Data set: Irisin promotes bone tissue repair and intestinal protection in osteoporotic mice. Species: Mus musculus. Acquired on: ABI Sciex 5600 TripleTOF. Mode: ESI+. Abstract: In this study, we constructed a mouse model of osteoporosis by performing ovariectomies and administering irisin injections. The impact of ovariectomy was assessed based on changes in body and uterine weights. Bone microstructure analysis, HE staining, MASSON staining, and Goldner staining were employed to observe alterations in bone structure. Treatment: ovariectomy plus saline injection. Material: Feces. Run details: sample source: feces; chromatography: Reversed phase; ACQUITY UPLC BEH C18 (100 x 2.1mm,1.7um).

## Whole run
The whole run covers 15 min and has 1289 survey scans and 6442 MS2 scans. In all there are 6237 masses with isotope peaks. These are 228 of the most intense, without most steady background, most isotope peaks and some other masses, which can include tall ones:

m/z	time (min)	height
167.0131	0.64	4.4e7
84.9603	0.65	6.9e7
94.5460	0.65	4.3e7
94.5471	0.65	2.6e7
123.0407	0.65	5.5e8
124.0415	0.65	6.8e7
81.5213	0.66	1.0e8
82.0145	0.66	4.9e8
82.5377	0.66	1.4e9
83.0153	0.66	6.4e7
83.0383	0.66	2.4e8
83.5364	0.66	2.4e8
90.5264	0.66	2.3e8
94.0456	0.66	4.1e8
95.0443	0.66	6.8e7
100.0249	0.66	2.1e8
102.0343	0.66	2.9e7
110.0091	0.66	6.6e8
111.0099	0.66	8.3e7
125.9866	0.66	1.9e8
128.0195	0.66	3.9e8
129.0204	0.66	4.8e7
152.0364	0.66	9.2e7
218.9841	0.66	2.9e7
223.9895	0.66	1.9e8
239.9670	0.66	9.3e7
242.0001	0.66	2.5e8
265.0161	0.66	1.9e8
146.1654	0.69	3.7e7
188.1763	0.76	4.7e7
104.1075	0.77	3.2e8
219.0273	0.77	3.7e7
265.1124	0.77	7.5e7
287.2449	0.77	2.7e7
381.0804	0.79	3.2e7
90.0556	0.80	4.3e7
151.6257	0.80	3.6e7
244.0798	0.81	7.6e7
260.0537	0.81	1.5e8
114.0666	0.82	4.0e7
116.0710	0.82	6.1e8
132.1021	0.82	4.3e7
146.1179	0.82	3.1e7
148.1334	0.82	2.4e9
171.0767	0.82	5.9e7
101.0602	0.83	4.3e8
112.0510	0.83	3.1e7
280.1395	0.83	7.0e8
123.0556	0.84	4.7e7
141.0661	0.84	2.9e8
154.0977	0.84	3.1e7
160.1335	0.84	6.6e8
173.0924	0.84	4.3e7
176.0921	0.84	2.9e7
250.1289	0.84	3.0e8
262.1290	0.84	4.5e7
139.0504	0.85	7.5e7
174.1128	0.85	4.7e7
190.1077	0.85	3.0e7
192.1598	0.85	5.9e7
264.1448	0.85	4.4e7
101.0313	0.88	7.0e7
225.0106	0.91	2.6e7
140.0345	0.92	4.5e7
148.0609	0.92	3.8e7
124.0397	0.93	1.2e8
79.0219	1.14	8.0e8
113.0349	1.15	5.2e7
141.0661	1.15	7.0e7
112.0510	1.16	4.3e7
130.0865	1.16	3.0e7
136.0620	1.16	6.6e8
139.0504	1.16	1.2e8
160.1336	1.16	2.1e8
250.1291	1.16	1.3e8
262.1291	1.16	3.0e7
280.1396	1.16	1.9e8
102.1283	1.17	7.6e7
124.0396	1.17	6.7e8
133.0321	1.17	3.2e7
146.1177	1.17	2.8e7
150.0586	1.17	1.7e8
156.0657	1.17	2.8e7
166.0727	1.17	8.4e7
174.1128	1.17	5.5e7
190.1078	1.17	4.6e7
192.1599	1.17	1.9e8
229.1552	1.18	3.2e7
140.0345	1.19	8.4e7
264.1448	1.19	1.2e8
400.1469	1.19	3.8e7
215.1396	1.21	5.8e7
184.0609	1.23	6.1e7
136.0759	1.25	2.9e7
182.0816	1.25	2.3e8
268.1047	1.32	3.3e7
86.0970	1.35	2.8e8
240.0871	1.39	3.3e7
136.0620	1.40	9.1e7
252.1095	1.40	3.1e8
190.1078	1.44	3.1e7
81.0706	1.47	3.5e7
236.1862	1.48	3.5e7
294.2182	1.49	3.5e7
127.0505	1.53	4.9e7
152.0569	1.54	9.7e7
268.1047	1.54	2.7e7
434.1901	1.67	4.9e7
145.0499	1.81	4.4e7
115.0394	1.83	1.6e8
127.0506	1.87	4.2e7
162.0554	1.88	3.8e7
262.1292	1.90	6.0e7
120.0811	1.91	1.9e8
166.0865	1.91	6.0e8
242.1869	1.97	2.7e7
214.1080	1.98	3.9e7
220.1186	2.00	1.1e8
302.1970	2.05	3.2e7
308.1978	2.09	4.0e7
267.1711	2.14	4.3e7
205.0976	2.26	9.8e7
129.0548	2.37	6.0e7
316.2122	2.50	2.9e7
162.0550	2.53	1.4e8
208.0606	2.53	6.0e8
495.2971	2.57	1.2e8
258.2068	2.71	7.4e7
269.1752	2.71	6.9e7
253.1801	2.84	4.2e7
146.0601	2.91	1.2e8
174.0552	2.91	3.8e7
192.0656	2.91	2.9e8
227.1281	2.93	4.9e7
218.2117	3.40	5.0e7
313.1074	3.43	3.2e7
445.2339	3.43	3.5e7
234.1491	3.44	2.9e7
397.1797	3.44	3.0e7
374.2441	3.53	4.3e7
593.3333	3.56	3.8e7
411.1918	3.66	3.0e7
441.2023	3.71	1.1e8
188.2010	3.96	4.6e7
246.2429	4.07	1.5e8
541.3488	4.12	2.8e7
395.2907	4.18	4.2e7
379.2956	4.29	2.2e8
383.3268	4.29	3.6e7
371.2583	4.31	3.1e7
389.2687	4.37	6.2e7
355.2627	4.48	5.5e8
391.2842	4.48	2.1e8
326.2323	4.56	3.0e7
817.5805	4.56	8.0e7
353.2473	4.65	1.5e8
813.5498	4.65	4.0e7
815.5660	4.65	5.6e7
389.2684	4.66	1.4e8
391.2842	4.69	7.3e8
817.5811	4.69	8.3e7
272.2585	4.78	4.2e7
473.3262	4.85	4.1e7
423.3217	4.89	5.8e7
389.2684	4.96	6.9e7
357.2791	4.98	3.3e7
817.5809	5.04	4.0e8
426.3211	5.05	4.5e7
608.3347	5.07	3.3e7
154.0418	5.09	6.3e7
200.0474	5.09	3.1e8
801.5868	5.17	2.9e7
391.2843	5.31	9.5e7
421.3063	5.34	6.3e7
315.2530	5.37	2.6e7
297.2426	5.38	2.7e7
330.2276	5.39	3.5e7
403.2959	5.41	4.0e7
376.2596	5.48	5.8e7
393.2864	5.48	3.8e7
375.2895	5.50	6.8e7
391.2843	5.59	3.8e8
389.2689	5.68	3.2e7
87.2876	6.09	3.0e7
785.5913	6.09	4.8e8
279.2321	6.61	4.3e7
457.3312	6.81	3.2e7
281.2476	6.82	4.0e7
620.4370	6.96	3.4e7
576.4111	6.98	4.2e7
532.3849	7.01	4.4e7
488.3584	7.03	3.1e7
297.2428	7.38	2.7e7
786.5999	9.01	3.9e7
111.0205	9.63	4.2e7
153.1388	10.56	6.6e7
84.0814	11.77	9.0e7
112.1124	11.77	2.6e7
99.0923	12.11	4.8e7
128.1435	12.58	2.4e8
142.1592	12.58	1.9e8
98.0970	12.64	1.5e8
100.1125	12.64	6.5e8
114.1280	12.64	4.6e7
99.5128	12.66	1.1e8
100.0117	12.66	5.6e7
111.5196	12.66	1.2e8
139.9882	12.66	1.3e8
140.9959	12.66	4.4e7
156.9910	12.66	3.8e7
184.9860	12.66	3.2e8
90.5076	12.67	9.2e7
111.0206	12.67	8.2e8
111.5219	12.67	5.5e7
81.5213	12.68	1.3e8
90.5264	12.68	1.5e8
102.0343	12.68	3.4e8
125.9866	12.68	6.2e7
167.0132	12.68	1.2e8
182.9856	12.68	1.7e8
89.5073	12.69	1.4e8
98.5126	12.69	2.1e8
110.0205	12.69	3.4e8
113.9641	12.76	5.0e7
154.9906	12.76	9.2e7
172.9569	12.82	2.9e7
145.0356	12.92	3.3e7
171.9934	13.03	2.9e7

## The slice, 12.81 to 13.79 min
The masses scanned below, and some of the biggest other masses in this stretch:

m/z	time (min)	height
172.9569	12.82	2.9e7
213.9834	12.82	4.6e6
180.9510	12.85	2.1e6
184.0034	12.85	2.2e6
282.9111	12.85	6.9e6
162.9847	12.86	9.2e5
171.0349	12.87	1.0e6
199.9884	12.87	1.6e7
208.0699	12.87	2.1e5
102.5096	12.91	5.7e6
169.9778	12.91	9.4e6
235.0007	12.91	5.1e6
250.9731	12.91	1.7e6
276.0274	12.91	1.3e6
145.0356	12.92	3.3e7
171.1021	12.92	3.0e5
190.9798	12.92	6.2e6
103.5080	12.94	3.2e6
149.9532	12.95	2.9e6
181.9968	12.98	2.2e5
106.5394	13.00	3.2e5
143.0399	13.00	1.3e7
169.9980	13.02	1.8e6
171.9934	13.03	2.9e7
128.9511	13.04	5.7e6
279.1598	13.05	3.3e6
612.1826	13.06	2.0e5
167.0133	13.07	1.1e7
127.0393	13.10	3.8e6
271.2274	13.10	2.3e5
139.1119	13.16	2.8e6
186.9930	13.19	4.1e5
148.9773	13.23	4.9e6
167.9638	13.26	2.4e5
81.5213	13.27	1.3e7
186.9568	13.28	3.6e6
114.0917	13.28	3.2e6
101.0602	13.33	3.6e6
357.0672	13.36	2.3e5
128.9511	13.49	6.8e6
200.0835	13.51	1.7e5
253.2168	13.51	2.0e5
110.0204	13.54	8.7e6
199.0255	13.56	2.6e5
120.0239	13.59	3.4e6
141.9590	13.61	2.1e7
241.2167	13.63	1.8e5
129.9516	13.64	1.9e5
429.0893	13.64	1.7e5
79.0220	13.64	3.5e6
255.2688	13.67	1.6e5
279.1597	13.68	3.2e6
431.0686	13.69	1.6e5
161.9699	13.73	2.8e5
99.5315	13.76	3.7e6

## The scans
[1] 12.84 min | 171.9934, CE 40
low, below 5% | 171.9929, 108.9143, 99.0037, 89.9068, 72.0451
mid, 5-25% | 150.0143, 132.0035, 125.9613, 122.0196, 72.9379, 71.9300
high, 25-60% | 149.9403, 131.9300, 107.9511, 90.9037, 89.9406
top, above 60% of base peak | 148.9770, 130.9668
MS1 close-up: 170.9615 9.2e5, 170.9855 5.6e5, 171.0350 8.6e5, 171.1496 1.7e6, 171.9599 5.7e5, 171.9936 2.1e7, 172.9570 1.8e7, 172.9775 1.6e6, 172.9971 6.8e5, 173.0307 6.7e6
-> Reads as inorganic or metal-containing ion.

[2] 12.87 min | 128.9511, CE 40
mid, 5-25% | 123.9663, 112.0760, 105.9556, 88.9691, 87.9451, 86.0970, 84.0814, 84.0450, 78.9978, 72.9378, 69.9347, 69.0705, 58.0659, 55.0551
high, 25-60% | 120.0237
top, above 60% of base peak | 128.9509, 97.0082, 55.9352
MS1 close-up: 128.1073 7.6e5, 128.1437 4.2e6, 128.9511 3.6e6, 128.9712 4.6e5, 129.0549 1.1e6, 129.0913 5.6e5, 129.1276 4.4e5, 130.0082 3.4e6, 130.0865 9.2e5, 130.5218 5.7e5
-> Unassigned.

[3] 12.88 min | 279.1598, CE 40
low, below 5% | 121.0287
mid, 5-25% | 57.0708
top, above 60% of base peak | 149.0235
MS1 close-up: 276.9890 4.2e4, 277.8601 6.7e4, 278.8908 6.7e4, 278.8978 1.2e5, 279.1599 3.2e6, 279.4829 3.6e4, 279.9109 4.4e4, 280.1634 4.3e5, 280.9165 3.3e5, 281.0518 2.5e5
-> [M+H]+ of C16H22O4; a weak lead is Dibutyl phthalate, CCCCOC(=O)c1ccccc1C(=O)OCCCC or something close to it.
Annotated peaks:
  57.0708 C4H9+
  149.0235 C8H5O3+ (C8H18O lost)

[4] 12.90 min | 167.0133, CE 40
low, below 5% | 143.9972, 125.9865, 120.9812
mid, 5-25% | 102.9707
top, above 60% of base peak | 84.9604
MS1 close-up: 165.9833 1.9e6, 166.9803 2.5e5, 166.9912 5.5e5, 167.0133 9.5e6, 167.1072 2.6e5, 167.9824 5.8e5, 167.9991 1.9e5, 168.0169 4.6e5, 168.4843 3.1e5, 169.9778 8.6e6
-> Reads as inorganic or metal-containing ion.

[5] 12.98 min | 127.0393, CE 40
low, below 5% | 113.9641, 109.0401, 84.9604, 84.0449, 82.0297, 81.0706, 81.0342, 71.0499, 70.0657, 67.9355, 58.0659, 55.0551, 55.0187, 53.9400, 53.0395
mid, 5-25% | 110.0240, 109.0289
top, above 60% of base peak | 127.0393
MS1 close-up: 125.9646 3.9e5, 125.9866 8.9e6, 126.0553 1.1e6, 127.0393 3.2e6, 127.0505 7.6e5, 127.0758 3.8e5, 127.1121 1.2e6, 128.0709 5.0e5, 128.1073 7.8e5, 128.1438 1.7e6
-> Precursor loses H2O to 109.0289, C2H2O3 to 53.0395. Fragments with one fitting formula: 109.0289 C6H5O2+, 82.0297 C4H4NO+, 81.0342 C5H5O+, 71.0499 C4H7O+, 55.0551 C4H7+, 55.0187 C3H3O+, 53.0395 C4H5+. The spectrum may be mixed.

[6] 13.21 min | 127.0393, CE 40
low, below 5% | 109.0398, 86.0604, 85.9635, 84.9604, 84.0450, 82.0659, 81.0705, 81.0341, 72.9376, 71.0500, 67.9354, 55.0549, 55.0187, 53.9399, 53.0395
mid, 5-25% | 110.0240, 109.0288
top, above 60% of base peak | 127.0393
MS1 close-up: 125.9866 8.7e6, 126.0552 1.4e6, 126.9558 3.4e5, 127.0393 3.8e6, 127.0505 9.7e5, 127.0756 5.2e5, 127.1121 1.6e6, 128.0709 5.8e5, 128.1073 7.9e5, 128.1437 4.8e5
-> Precursor loses H2O to 109.0288, C2H2O3 to 53.0395. Fragments with one fitting formula: 109.0288 C6H5O2+, 81.0341 C5H5O+, 71.0500 C4H7O+, 55.0549 C4H7+, 55.0187 C3H3O+, 53.0395 C4H5+. The spectrum may be mixed.

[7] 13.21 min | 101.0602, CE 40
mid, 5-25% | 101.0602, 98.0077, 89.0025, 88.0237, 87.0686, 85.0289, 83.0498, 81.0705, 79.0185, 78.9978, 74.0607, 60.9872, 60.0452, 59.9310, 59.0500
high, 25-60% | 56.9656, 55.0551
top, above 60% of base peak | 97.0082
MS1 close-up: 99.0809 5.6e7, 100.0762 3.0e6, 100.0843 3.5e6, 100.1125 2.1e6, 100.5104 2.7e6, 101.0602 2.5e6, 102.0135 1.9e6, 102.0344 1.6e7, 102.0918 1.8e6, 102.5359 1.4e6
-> Likely formula C5H8O2 ([M+H]+, ion C5H9O2+). Much of the strong signal is not assigned to this ion. The spectrum may be mixed.

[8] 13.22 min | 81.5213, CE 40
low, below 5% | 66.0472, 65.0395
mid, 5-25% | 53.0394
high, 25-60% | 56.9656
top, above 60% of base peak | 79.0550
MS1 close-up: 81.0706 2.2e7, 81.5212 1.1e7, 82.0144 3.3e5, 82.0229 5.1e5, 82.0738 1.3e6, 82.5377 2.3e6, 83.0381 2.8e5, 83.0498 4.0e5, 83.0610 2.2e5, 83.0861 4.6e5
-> Unknown. The spectrum may be mixed.

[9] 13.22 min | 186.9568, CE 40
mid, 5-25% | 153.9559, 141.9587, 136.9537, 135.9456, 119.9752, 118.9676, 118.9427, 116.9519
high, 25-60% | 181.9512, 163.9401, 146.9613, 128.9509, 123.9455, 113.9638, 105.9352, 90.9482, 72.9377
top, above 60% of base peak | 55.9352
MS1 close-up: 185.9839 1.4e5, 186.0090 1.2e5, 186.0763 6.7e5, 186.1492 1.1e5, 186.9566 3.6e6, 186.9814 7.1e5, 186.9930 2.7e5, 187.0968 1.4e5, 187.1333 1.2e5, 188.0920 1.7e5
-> Reads as inorganic or metal-containing ion.

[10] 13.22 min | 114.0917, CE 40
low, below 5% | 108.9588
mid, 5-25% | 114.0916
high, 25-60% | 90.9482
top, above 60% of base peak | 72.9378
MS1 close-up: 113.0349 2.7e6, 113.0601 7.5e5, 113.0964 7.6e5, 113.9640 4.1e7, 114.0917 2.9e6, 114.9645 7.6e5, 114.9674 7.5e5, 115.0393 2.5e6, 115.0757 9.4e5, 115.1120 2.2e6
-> Ion formula probably C6H12NO+. Much of the strong signal is not assigned to this ion. The spectrum may be mixed.

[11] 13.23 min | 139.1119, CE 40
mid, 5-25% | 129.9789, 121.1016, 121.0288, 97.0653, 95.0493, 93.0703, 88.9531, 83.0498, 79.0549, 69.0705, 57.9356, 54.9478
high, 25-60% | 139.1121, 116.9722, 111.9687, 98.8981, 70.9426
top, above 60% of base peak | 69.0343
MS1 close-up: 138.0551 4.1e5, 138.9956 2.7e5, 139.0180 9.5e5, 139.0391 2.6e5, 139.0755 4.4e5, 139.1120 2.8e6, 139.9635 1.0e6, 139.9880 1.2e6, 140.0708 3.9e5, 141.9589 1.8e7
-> Likely formula C9H14O ([M+H]+, ion C9H15O+). Much of the strong signal is not assigned to this ion.

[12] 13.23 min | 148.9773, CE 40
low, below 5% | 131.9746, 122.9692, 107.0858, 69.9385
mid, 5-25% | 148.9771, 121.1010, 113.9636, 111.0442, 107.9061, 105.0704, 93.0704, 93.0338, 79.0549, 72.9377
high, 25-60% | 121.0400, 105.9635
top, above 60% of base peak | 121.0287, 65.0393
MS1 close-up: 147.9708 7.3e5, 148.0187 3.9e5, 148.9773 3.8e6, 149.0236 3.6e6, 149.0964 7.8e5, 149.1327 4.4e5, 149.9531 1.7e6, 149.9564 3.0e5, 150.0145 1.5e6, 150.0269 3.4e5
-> No annotation. The spectrum may be mixed.

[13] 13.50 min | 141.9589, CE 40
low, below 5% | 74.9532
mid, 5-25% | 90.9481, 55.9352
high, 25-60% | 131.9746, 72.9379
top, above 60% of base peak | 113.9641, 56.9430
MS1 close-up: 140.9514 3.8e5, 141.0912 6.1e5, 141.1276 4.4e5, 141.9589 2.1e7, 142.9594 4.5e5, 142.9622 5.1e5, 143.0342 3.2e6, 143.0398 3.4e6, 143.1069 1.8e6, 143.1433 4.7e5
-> Reads as inorganic or metal-containing ion.

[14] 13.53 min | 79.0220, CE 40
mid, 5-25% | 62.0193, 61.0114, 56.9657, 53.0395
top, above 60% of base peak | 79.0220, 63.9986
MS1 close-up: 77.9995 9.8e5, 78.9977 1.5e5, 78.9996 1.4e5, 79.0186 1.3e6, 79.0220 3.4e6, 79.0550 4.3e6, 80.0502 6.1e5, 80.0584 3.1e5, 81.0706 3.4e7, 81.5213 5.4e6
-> Ion formula probably C2H7OS+. The spectrum may be mixed.
Annotated peaks:
  61.0114 C2H5S+ (H2O lost)
  79.0220 C2H7OS+ precursor
Candidates for C2H6OS [M+H]+, with the chance of each:
  Dimethyl sulfoxide, C[S+](C)[O-] 20%
  2-Mercaptoethanol, OCCS 4%
  other 76%

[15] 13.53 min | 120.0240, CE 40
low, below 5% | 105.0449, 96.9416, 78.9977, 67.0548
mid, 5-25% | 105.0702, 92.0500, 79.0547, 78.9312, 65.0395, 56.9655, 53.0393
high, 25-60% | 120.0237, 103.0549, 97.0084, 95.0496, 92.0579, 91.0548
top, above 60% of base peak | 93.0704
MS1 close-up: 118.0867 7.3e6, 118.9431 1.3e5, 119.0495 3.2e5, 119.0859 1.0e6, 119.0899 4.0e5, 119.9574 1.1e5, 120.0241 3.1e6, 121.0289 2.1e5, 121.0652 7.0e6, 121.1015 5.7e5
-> No confident match or formula.

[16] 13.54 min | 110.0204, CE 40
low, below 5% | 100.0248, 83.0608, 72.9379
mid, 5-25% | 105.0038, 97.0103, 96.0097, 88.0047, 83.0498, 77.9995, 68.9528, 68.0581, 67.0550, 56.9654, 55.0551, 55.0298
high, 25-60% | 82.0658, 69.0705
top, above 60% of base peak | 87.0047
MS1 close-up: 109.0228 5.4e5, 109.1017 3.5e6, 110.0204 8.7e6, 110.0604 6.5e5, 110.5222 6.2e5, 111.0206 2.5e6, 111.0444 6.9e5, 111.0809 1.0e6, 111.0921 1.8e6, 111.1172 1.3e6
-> Reads as inorganic or metal-containing ion. This scan alone may not settle the call.

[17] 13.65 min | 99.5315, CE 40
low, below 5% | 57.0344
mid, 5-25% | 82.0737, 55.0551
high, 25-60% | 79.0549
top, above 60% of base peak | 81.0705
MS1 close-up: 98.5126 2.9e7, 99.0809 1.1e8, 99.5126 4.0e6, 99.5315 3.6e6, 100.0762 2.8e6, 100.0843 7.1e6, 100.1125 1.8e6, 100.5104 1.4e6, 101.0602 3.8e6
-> Unknown. The spectrum may be mixed.

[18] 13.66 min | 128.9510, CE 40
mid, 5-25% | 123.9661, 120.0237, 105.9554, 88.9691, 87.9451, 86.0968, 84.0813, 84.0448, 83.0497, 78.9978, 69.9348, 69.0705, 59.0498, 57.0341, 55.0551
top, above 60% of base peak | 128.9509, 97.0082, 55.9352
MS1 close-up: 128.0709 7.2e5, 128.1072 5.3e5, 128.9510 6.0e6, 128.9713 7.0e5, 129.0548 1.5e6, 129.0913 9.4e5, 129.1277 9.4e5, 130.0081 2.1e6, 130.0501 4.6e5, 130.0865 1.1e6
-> No annotation.

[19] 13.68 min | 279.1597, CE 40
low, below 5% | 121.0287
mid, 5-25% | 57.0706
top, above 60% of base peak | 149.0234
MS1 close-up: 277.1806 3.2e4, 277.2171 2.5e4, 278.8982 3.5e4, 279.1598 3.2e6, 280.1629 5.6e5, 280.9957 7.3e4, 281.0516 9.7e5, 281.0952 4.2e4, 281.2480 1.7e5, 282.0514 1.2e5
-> [M+H]+ of C16H22O4; a weak lead is Dibutyl phthalate, CCCCOC(=O)c1ccccc1C(=O)OCCCC or something close to it.
Annotated peaks:
  57.0706 C4H9+
  149.0234 C8H5O3+ (C8H18O lost)

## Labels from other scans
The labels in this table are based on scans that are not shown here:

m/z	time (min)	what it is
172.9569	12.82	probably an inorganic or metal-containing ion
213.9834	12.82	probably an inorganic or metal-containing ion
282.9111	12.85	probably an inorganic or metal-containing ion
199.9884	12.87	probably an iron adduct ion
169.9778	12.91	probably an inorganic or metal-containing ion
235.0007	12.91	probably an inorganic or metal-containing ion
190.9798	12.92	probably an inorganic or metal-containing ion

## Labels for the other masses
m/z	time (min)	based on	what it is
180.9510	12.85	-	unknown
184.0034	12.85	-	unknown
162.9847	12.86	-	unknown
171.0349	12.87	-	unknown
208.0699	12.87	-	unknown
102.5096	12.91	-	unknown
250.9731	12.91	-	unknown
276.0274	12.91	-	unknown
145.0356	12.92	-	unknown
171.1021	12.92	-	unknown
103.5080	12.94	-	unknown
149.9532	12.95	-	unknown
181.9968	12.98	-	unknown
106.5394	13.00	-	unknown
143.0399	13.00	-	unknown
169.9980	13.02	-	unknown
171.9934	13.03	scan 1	probably an inorganic or metal-containing ion
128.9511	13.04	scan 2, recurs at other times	unknown (perhaps background, or a peak's tail)
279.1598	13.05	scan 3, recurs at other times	tentatively Dibutyl phthalate or an isomer, C16H22O4 [M+H]+, usually a lab contaminant (perhaps background, or a peak's tail)
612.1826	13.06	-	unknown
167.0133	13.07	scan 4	probably an inorganic or metal-containing ion
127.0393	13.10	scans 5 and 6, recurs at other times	unknown (perhaps background, or a peak's tail)
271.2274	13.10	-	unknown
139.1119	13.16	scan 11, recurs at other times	probably C9H14O [M+H]+ (the spectrum may be mixed) (perhaps background, or a peak's tail)
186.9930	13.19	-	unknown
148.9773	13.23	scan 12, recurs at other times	unknown (perhaps background, or a peak's tail)
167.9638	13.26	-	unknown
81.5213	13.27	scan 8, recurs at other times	unknown (perhaps background, or a peak's tail)
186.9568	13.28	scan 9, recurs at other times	probably an inorganic or metal-containing ion (perhaps background, or a peak's tail)
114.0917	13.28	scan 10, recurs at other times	tentatively C6H12NO+ (the spectrum may be mixed) (perhaps background, or a peak's tail)
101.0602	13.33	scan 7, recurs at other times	probably C5H8O2 [M+H]+ (the spectrum may be mixed) (perhaps background, or a peak's tail)
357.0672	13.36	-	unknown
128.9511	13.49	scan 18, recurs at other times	unknown (perhaps background, or a peak's tail)
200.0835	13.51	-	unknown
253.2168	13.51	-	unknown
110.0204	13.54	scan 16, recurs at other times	probably an inorganic or metal-containing ion (perhaps background, or a peak's tail)
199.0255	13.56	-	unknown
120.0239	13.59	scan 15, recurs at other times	unknown (perhaps background, or a peak's tail)
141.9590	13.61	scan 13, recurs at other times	probably an inorganic or metal-containing ion (perhaps background, or a peak's tail)
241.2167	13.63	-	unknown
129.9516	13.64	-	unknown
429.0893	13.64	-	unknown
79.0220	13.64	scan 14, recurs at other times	tentatively C2H7OS+ (the spectrum may be mixed) (perhaps background, or a peak's tail)
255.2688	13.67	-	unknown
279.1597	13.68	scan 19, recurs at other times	tentatively Dibutyl phthalate or an isomer, C16H22O4 [M+H]+, usually a lab contaminant (perhaps background, or a peak's tail)
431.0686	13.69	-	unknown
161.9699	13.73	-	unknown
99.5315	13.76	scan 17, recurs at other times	unknown (perhaps background, or a peak's tail)